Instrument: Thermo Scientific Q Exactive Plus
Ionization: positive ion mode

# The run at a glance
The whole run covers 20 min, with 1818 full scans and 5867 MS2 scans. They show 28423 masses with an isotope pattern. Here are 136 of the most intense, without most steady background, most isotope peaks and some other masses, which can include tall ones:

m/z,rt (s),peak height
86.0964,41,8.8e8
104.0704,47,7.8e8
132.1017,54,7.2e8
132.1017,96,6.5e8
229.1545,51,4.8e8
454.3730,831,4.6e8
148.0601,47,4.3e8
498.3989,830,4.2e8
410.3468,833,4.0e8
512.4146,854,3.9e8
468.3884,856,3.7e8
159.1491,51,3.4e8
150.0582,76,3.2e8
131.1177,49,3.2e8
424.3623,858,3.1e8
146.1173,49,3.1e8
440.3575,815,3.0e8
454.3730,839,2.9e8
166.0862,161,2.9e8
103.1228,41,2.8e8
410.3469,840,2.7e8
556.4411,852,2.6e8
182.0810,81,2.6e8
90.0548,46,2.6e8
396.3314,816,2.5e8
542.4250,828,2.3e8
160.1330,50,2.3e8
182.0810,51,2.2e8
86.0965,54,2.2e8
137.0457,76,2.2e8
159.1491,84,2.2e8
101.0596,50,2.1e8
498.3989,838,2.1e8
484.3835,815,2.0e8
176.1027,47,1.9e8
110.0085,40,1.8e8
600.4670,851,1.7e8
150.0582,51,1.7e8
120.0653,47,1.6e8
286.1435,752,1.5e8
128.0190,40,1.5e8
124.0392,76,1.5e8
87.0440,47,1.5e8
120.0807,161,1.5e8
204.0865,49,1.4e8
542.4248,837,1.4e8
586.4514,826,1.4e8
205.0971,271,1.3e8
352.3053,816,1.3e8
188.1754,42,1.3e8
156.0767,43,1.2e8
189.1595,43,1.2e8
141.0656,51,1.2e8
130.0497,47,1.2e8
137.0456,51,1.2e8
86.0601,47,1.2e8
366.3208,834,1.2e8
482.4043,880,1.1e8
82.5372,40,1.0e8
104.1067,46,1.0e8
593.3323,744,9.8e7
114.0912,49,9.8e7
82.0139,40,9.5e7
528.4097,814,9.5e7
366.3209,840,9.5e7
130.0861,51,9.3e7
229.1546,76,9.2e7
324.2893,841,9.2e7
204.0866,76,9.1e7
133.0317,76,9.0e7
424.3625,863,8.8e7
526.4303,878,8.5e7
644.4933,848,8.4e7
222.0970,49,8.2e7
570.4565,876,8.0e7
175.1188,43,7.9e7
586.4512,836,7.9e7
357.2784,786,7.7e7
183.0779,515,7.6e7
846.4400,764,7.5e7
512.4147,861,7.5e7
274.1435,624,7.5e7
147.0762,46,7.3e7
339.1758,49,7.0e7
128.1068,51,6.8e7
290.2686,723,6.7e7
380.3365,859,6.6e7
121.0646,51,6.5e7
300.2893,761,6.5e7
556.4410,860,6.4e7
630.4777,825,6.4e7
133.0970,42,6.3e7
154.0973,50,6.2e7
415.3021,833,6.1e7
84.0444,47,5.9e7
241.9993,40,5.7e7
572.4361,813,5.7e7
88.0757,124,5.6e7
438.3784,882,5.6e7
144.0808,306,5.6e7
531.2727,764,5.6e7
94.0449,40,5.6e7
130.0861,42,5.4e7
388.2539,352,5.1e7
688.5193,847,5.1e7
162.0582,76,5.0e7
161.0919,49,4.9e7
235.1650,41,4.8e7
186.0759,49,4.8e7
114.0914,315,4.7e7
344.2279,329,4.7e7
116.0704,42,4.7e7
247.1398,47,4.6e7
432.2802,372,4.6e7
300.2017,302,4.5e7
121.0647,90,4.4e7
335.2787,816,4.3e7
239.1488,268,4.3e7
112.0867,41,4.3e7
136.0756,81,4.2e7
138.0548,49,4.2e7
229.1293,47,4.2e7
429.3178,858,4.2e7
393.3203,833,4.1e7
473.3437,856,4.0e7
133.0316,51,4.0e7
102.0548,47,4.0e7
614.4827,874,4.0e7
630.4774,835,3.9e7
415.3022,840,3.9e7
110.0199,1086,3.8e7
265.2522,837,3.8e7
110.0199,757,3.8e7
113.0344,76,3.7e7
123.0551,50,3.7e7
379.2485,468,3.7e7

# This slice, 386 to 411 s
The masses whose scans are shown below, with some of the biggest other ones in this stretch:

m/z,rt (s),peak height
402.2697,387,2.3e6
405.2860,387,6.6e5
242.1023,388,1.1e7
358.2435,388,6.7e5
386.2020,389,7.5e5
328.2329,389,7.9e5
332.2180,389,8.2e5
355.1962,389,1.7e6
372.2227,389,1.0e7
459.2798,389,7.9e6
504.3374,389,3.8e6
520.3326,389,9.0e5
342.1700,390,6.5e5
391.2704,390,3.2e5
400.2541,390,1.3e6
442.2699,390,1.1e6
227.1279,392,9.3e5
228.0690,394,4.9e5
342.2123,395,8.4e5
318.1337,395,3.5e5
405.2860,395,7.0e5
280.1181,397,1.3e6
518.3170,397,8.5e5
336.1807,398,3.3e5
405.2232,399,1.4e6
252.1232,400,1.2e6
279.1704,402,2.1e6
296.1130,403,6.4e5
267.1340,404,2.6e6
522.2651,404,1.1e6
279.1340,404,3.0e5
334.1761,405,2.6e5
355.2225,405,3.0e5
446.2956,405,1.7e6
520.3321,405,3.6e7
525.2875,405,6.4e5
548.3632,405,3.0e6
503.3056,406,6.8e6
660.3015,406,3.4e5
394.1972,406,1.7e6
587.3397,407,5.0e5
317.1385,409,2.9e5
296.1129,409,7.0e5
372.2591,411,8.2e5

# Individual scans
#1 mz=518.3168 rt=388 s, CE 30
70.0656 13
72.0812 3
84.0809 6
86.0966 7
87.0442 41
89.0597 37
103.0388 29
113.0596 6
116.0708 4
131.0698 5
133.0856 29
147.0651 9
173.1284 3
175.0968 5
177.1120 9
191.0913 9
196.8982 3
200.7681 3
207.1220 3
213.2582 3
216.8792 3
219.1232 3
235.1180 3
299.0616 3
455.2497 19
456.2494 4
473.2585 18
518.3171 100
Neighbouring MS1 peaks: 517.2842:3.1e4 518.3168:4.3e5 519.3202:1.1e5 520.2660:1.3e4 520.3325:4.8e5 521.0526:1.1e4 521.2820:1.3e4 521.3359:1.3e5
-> The ion is C22H48NO12+. Estimated probability 0.94.
Peak assignments:
518.3171 C22H48NO12+ (precursor)
473.2585 C20H41O12+ loss of C2H7N
455.2497 C20H39O11+
235.1180 C10H19O6+
219.1232 C10H19O5+
213.2582 C15H33+
207.1220 C9H19O5+
191.0913 C8H15O5+
177.1120 C8H17O4+
175.0968 C8H15O4+
147.0651 C6H11O4+
133.0856 C6H13O3+
131.0698 C6H11O3+
113.0596 C6H9O2+
103.0388 C4H7O3+
89.0597 C4H9O2+
87.0442 C4H7O2+

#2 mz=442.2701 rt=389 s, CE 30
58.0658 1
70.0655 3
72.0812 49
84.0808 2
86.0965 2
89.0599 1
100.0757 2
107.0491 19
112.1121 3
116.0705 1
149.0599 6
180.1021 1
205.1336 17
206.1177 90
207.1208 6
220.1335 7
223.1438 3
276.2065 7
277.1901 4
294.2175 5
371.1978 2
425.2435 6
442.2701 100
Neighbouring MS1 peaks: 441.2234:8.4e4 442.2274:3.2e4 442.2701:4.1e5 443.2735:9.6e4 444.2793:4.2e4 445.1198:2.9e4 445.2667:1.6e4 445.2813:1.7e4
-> C25H36N3O4+; most likely C25H35N3O4 as [M+H]+. No structure assigned. Estimated probability 0.98. Likely class: Phenols.
Peak assignments:
442.2701 C25H36N3O4+ (precursor)
425.2435 C25H33N2O4+ loss of NH3
294.2175 C16H28N3O2+
277.1901 C16H25N2O2+
276.2065 C16H26N3O+
220.1335 C13H18NO2+
206.1177 C12H16NO2+
205.1336 C12H17N2O+
149.0599 C9H9O2+
107.0491 C7H7O+
72.0812 C4H10N+
Structure candidates for C25H35N3O4 [M+H]+, most likely first:
0.17 NCCCCN(CCCNC(=O)CCc1ccc(O)cc1)C(=O)CCc1ccc(O)cc1 (in silico)
0.03 O=C(CCc1ccc(O)cc1)NCCCCNCCCNC(=O)CCc1ccc(O)cc1 (in silico)
0.80 none of these

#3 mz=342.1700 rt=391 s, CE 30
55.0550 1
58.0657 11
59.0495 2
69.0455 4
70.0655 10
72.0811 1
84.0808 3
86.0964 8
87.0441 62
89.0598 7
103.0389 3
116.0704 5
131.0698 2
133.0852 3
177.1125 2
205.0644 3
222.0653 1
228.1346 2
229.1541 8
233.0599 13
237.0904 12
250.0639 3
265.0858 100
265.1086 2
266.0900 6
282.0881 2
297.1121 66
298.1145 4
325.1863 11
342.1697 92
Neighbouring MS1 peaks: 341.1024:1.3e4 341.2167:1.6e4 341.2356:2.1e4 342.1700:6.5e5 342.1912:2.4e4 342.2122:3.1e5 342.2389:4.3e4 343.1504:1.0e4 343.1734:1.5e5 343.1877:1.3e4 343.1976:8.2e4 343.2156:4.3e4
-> C20H24NO4+; most likely C20H24NO4 as [M]+. No structure assigned. Estimated probability 0.83.
Peak assignments:
342.1697 C20H24NO4+ (precursor)
297.1121 C18H17O4+ loss of C2H7N
265.0858 C17H13O3+
237.0904 C16H13O2+
116.0704 C5H10NO2+
87.0441 C4H7O2+
86.0964 C5H12N+
70.0655 C4H8N+
58.0657 C3H8N+

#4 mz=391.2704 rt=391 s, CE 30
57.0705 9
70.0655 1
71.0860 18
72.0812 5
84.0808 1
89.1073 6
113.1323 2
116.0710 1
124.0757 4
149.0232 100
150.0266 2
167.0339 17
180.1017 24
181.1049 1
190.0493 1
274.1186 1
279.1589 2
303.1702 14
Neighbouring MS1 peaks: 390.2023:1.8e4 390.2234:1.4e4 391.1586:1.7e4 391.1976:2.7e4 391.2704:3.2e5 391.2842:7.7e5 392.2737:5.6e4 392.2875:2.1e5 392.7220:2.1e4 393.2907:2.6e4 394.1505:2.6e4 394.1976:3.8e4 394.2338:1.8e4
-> Tentative formulas, best first: C21H35N4O3+, score 0.72. If right, neutral C21H34N4O3, [M+H]+. Under C21H35N4O3+: assigned ions: 303.1702 C17H23N2O3+, 180.1017 C10H14NO2+, 149.0232 C8H5O3+, 124.0757 C7H10NO+, 89.1073 C4H13N2+, 72.0812 C4H10N+, 71.0860 C5H11+, 57.0705 C4H9+. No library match. The spectrum may be mixed.

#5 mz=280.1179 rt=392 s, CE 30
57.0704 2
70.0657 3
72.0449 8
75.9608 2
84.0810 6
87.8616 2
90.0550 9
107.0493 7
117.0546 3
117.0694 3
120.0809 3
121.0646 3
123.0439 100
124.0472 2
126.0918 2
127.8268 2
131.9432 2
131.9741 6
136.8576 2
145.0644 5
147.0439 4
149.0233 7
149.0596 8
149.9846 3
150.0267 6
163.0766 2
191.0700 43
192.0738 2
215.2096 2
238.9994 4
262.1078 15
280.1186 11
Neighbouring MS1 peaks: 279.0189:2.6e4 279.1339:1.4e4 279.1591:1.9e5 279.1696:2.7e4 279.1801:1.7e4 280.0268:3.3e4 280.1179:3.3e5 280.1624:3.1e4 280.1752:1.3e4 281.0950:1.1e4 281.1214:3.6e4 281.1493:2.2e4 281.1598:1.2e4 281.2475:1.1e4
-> The ion is C14H18NO5+. Estimated probability 0.97.
Peak assignments:
280.1186 C14H18NO5+ (precursor)
262.1078 C14H16NO4+ loss of H2O
191.0700 C11H11O3+ loss of C3H7NO2
149.0596 C9H9O2+
149.0233 C8H5O3+
145.0644 C10H9O+
123.0439 C7H7O2+
107.0493 C7H7O+
90.0550 C3H8NO2+
84.0810 C5H10N+
72.0449 C3H6NO+

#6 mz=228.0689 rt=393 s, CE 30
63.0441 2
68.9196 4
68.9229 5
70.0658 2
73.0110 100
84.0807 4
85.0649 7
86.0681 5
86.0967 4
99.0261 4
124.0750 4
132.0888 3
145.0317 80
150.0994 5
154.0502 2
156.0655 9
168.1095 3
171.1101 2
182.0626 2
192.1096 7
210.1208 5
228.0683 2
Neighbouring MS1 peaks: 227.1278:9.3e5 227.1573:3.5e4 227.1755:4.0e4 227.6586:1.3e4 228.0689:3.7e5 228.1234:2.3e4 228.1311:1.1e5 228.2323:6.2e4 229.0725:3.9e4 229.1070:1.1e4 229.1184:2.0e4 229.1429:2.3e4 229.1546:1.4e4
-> Tentative composition C10H14NO3S+. Estimated probability 0.63.
Peak assignments:
228.0683 C10H14NO3S+ (precursor)
156.0655 C7H10NO3+ loss of C3H4S
145.0317 C6H9O2S+ loss of C4H5NO
124.0750 C7H10NO+
85.0649 C5H9O+
84.0807 C5H10N+
73.0110 C3H5S+

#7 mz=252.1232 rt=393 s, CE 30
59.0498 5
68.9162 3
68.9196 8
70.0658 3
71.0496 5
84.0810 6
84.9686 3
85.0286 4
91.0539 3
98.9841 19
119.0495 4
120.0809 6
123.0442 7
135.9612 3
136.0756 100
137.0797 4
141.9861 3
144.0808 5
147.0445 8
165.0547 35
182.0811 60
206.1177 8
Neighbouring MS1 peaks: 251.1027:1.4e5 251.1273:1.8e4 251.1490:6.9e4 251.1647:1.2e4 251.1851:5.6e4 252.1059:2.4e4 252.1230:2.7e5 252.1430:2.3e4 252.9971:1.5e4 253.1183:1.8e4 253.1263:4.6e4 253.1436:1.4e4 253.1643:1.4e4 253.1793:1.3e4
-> Tyr-C4:0, C13H17NO4, [M+H]+, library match (level 2). SMILES CCCC(=O)NC(Cc1ccc(O)cc1)C(=O)O Stereochemistry is not determined.
Peak assignments:
206.1177 C12H16NO2+ loss of CH2O2
182.0811 C9H12NO3+ (piece *NC(Cc1ccc(O)cc1)C(=O)O)
165.0547 C9H9O3+ (piece *C(Cc1ccc(O)cc1)C(=O)O)
147.0445 C9H7O2+
136.0756 C8H10NO+ tyrosine immonium
123.0442 C7H7O2+
120.0809 C8H10N+ phenylalanine immonium
119.0495 C8H7O+
91.0539 C7H7+ benzyl/tropylium
71.0496 C4H7O+ (piece *C(=O)CCC)

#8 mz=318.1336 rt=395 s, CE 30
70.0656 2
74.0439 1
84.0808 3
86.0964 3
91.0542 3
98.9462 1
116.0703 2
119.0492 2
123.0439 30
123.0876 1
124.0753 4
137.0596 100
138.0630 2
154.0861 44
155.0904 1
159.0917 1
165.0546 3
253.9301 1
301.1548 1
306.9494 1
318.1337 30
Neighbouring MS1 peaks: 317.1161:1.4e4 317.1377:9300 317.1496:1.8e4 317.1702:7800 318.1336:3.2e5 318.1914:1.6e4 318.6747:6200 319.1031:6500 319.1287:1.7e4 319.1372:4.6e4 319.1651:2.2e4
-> Tentatively O=C(CCc1ccc(O)c(O)c1)NCCc1ccc(O)c(O)c1 (C17H19NO5, [M+H]+). Estimated probability 0.53. Likely class: Phenols.
Peak assignments:
318.1337 C17H20NO5+ (precursor)
154.0861 C8H12NO2+
137.0596 C8H9O2+
123.0439 C7H7O2+
Structure candidates for C17H19NO5 [M+H]+, most likely first:
0.53 O=C(CCc1ccc(O)c(O)c1)NCCc1ccc(O)c(O)c1
0.47 none of these

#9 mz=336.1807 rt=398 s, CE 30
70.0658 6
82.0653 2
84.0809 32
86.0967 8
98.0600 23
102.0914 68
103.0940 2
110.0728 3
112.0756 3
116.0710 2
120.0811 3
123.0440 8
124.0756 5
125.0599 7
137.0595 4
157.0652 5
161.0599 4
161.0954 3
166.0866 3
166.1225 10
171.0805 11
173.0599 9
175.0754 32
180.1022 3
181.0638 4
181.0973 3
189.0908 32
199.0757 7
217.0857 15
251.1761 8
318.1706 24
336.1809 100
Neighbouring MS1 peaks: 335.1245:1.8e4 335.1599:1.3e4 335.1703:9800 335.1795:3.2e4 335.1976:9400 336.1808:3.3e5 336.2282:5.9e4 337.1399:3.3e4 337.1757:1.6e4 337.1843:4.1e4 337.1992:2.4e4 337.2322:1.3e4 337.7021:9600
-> Tentative composition C18H26NO5+. Estimated probability 0.77.
Peak assignments:
336.1809 C18H26NO5+ (precursor)
318.1706 C18H24NO4+ loss of H2O
217.0857 C13H13O3+
189.0908 C12H13O2+
181.0638 C13H9O+
180.1022 C10H14NO2+
175.0754 C11H11O2+
173.0599 C11H9O2+
171.0805 C12H11O+
166.1225 C10H16NO+
166.0866 C9H12NO2+
161.0954 C11H13O+
161.0599 C10H9O2+
157.0652 C11H9O+
137.0595 C8H9O2+
125.0599 C7H9O2+
124.0756 C7H10NO+
123.0440 C7H7O2+
120.0811 C8H10N+
112.0756 C6H10NO+
102.0914 C5H12NO+
98.0600 C5H8NO+
86.0967 C5H12N+
84.0809 C5H10N+
70.0658 C4H8N+

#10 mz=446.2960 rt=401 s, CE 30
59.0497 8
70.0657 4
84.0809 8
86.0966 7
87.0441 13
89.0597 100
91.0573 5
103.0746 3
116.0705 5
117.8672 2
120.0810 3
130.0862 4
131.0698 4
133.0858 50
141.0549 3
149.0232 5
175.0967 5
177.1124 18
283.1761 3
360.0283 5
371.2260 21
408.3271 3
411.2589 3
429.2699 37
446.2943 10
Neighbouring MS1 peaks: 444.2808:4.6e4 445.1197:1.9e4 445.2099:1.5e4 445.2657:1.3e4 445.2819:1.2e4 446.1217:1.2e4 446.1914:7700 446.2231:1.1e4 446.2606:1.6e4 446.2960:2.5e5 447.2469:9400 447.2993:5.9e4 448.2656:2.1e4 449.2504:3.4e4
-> C19H44NO10+; most likely C19H40O10 as [M+NH4]+. No structure assigned. Estimated probability 0.96. Likely class: Organooxygen compounds.
Peak assignments:
446.2943 C19H44NO10+ (precursor)
429.2699 C19H41O10+ loss of NH3
371.2260 C16H35O9+ loss of C3H9NO
177.1124 C8H17O4+
175.0967 C8H15O4+
149.0232 C8H5O3+
133.0858 C6H13O3+
131.0698 C6H11O3+
89.0597 C4H9O2+
87.0441 C4H7O2+
59.0497 C3H7O+
Structure candidates for C19H40O10 [M+NH4]+, most likely first:
0.27 CC(O)COCCOCCOCCOCCOCCOCCOCCOCCO
0.09 CC(CO)OCCOCCOCCOCCOCCOCCOCCOCCO (in silico)
0.07 nonaethylene glycol monomethyl ether, COCCOCCOCCOCCOCCOCCOCCOCCOCCO
0.04 OCCCOCCOCCOCCOCCOCCOCCOCCOCCO (in silico)
0.53 none of these

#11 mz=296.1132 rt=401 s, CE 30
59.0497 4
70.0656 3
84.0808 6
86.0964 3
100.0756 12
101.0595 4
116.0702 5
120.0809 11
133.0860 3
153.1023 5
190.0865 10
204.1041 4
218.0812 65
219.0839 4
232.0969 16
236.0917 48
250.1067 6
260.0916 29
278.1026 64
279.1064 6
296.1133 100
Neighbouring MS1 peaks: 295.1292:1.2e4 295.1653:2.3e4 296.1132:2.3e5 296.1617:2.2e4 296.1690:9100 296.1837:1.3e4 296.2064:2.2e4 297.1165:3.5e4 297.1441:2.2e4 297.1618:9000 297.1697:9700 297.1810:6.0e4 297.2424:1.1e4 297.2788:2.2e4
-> Level 3: related to the [M+H]+ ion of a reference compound, CC(O)CNC(CC(=O)O)C(=O)O, with +C7H4O (+104.0262 Da). Likely C14H17NO6, observed as [M+H]+. The scaffold is a hypothesis.
Peak assignments:
296.1133 C14H18NO6+ (precursor)
278.1026 C14H16NO5+ loss of H2O
260.0916 C14H14NO4+ loss of 2 H2O
250.1067 C13H16NO4+ loss of CH2O2
236.0917 C12H14NO4+ loss of C2H4O2
232.0969 C13H14NO3+ loss of CH2O2 + H2O
218.0812 C12H12NO3+ loss of C2H6O3
190.0865 C11H12NO2+
116.0702 C5H10NO2+
84.0808 C5H10N+
70.0656 C4H8N+
59.0497 C3H7O+

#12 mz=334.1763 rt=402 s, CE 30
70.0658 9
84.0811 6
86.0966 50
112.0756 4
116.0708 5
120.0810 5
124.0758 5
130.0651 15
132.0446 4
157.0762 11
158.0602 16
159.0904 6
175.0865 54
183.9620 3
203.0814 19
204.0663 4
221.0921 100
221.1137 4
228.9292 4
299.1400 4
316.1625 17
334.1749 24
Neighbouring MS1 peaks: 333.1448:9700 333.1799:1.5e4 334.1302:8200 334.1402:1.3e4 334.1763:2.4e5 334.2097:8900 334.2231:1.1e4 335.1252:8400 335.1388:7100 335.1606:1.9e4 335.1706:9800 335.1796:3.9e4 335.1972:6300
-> C17H24N3O4+; most likely C17H23N3O4 as [M+H]+. No structure assigned. Estimated probability 0.95.
Peak assignments:
334.1749 C17H24N3O4+ (precursor)
221.0921 C11H13N2O3+
204.0663 C11H10NO3+
203.0814 C11H11N2O2+
175.0865 C10H11N2O+
158.0602 C10H8NO+
157.0762 C10H9N2+
132.0446 C8H6NO+
130.0651 C9H8N+
124.0758 C7H10NO+
120.0810 C8H10N+
116.0708 C5H10NO2+
112.0756 C6H10NO+
86.0966 C5H12N+
84.0811 C5H10N+
70.0658 C4H8N+
Structure candidates for C17H23N3O4 [M+H]+, most likely first:
0.11 CC(C)CC(N)C(=O)NC(CC1C(=O)Nc2ccccc21)C(=O)O (in silico)
0.89 none of these

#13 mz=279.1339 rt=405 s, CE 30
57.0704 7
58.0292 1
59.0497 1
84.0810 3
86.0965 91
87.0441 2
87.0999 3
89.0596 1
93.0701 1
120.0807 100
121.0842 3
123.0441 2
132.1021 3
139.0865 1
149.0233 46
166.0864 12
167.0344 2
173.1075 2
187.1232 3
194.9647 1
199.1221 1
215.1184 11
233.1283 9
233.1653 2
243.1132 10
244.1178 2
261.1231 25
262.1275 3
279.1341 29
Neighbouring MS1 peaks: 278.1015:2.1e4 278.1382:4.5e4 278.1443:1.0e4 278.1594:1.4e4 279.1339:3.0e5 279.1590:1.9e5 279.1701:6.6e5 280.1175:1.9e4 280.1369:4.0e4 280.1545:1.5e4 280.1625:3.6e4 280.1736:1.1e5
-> Tentative formulas, best first: C14H19N2O4+, score 0.97. If right, neutral C14H18N2O4, [M+H]+. Under C14H19N2O4+: assigned ions: 261.1231 C14H17N2O3+, 243.1132 C14H15N2O2+, 233.1283 C13H17N2O2+, 215.1184 C13H15N2O+, 166.0864 C9H12NO2+, 149.0233 C8H5O3+, 120.0807 C8H10N+, 86.0965 C5H12N+, 57.0704 C4H9+. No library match. The spectrum may be mixed.

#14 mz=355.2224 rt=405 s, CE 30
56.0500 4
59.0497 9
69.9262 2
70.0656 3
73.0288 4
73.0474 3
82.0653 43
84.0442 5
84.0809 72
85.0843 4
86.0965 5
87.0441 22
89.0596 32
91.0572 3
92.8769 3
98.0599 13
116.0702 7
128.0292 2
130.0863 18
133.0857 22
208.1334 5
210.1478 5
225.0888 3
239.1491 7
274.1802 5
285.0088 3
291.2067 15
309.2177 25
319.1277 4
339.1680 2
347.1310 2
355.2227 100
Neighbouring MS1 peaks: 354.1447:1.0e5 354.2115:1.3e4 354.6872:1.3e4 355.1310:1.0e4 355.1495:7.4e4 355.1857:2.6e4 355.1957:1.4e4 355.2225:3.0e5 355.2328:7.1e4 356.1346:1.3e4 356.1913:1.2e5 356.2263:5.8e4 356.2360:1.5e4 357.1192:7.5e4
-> The ion is C18H31N2O5+. Estimated probability 0.93.
Peak assignments:
355.2227 C18H31N2O5+ (precursor)
309.2177 C17H29N2O3+ loss of CH2O2
291.2067 C17H27N2O2+ loss of CH2O2 + H2O
274.1802 C17H24NO2+
210.1478 C12H20NO2+
208.1334 C12H18NO2+
130.0863 C6H12NO2+
116.0702 C5H10NO2+
98.0599 C5H8NO+
87.0441 C4H7O2+
86.0965 C5H12N+
84.0809 C5H10N+
84.0442 C4H6NO+
82.0653 C5H8N+
73.0288 C3H5O2+
59.0497 C3H7O+
56.0500 C3H6N+

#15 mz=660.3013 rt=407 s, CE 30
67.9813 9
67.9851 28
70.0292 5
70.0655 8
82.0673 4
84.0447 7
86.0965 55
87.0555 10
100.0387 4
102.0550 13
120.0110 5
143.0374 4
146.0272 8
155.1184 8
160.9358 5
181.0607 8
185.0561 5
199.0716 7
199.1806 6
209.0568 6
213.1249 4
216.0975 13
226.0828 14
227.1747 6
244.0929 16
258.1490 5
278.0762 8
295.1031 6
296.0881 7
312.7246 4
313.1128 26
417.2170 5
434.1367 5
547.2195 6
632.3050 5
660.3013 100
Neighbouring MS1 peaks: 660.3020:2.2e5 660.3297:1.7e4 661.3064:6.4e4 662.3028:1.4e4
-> Small ions: 155.1184 C8H15N2O+, 102.0550 C4H8NO2+, 100.0387 C4H6NO2+, 87.0555 C3H7N2O+, 86.0965 C5H12N+, 84.0447 C4H6NO+, 70.0655 C4H8N+, 70.0292 C3H4NO+. Commonly read as 86.0965 (leucine or isoleucine immonium), though other structures fit. No formula scored well. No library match.

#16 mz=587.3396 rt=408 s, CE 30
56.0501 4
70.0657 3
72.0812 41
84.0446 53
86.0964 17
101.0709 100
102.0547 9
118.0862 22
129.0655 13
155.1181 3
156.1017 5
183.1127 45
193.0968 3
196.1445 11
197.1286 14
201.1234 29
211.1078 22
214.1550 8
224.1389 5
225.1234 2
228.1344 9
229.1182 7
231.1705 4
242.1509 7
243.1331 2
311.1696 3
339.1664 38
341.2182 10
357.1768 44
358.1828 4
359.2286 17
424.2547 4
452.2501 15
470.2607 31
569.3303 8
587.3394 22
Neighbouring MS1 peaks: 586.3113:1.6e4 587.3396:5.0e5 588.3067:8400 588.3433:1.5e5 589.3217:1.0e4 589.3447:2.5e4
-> C26H47N6O9+; most likely C26H46N6O9 as [M+H]+. No structure assigned. Estimated probability 0.96.
Peak assignments:
587.3394 C26H47N6O9+ (precursor)
569.3303 C26H45N6O8+ loss of H2O
470.2607 C21H36N5O7+
452.2501 C21H34N5O6+
359.2286 C16H31N4O5+
357.1768 C15H25N4O6+
231.1705 C11H23N2O3+
229.1182 C10H17N2O4+
228.1344 C10H18N3O3+
224.1389 C11H18N3O2+
214.1550 C10H20N3O2+
211.1078 C10H15N2O3+
201.1234 C9H17N2O3+
197.1286 C10H17N2O2+
196.1445 C10H18N3O+
183.1127 C9H15N2O2+
156.1017 C8H14NO2+
129.0655 C5H9N2O2+
118.0862 C5H12NO2+
102.0547 C4H8NO2+
101.0709 C4H9N2O+
86.0964 C5H12N+
84.0446 C4H6NO+
72.0812 C4H10N+
56.0501 C3H6N+

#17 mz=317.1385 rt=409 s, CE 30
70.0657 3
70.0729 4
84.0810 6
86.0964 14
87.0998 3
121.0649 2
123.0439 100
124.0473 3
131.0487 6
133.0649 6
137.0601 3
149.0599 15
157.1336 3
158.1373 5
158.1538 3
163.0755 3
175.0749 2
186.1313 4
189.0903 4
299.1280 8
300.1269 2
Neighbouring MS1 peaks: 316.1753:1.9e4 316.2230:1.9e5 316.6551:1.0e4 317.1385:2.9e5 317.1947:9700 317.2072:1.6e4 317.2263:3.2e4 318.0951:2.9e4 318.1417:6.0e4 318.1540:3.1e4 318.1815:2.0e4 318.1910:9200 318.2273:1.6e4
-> Small ions: 123.0439 C7H7O2+, 86.0964 C5H12N+, 84.0810 C5H10N+. Tentative formulas, best first: C12H22N4O4P+, score 0.23. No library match.

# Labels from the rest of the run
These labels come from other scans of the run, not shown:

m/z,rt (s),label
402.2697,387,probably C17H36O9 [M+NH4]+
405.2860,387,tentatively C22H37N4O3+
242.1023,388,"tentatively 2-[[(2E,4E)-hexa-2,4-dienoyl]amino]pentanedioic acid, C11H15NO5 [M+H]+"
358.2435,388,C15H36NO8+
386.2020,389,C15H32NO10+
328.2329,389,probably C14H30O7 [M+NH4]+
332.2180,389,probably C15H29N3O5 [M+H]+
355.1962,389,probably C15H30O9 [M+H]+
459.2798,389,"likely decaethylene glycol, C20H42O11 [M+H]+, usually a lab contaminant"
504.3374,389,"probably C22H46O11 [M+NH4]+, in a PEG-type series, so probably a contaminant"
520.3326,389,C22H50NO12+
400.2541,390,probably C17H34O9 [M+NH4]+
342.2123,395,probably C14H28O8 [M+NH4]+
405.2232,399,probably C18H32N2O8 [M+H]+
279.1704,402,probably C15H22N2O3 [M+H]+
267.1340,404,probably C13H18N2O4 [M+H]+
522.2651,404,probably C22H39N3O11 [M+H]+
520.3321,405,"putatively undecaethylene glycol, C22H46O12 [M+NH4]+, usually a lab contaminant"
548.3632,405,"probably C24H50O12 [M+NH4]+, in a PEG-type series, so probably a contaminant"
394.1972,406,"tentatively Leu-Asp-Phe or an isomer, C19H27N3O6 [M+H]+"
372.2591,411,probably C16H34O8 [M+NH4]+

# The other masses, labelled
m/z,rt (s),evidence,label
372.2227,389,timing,probably [M+NH4]+ of the molecule that gives 355.1962 (C15H30O9)
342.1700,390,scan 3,probably C20H24NO4 [M]+
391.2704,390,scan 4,no label
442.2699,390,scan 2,probably C25H35N3O4 [M+H]+
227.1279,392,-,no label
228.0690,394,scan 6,tentatively C10H14NO3S+
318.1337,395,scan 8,"tentatively O=C(CCc1ccc(O)c(O)c1)NCCc1ccc(O)c(O)c1, C17H19NO5 [M+H]+"
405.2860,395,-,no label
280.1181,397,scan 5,C14H18NO5+
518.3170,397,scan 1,C22H48NO12+
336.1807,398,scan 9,tentatively C18H26NO5+
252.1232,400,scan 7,"putatively Tyr-C4:0, C13H17NO4 [M+H]+"
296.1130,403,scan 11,probably C14H17NO6 [M+H]+
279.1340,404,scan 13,no label
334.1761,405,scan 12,probably C17H23N3O4 [M+H]+
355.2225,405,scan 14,C18H31N2O5+
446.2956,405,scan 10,probably C19H40O10 [M+NH4]+
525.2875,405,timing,"probably [M+Na]+ of the molecule that gives 520.3321 (putatively undecaethylene glycol), usually a lab contaminant"
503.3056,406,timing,"probably [M+H]+ of the molecule that gives 520.3321 (putatively undecaethylene glycol), usually a lab contaminant"
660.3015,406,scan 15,no label
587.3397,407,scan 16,probably C26H46N6O9 [M+H]+
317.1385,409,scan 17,no label
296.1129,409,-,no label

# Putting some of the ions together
- At 389 s, 2 masses probably come from one molecule, C15H30O9: 355.1962 [M+H]+ and 372.2227 [M+NH4]+.
- At 405 s, 3 masses probably come from one molecule, putatively undecaethylene glycol (C22H46O12), usually a lab contaminant: 520.3321 [M+NH4]+, 503.3056 [M+H]+ and 525.2875 [M+Na]+.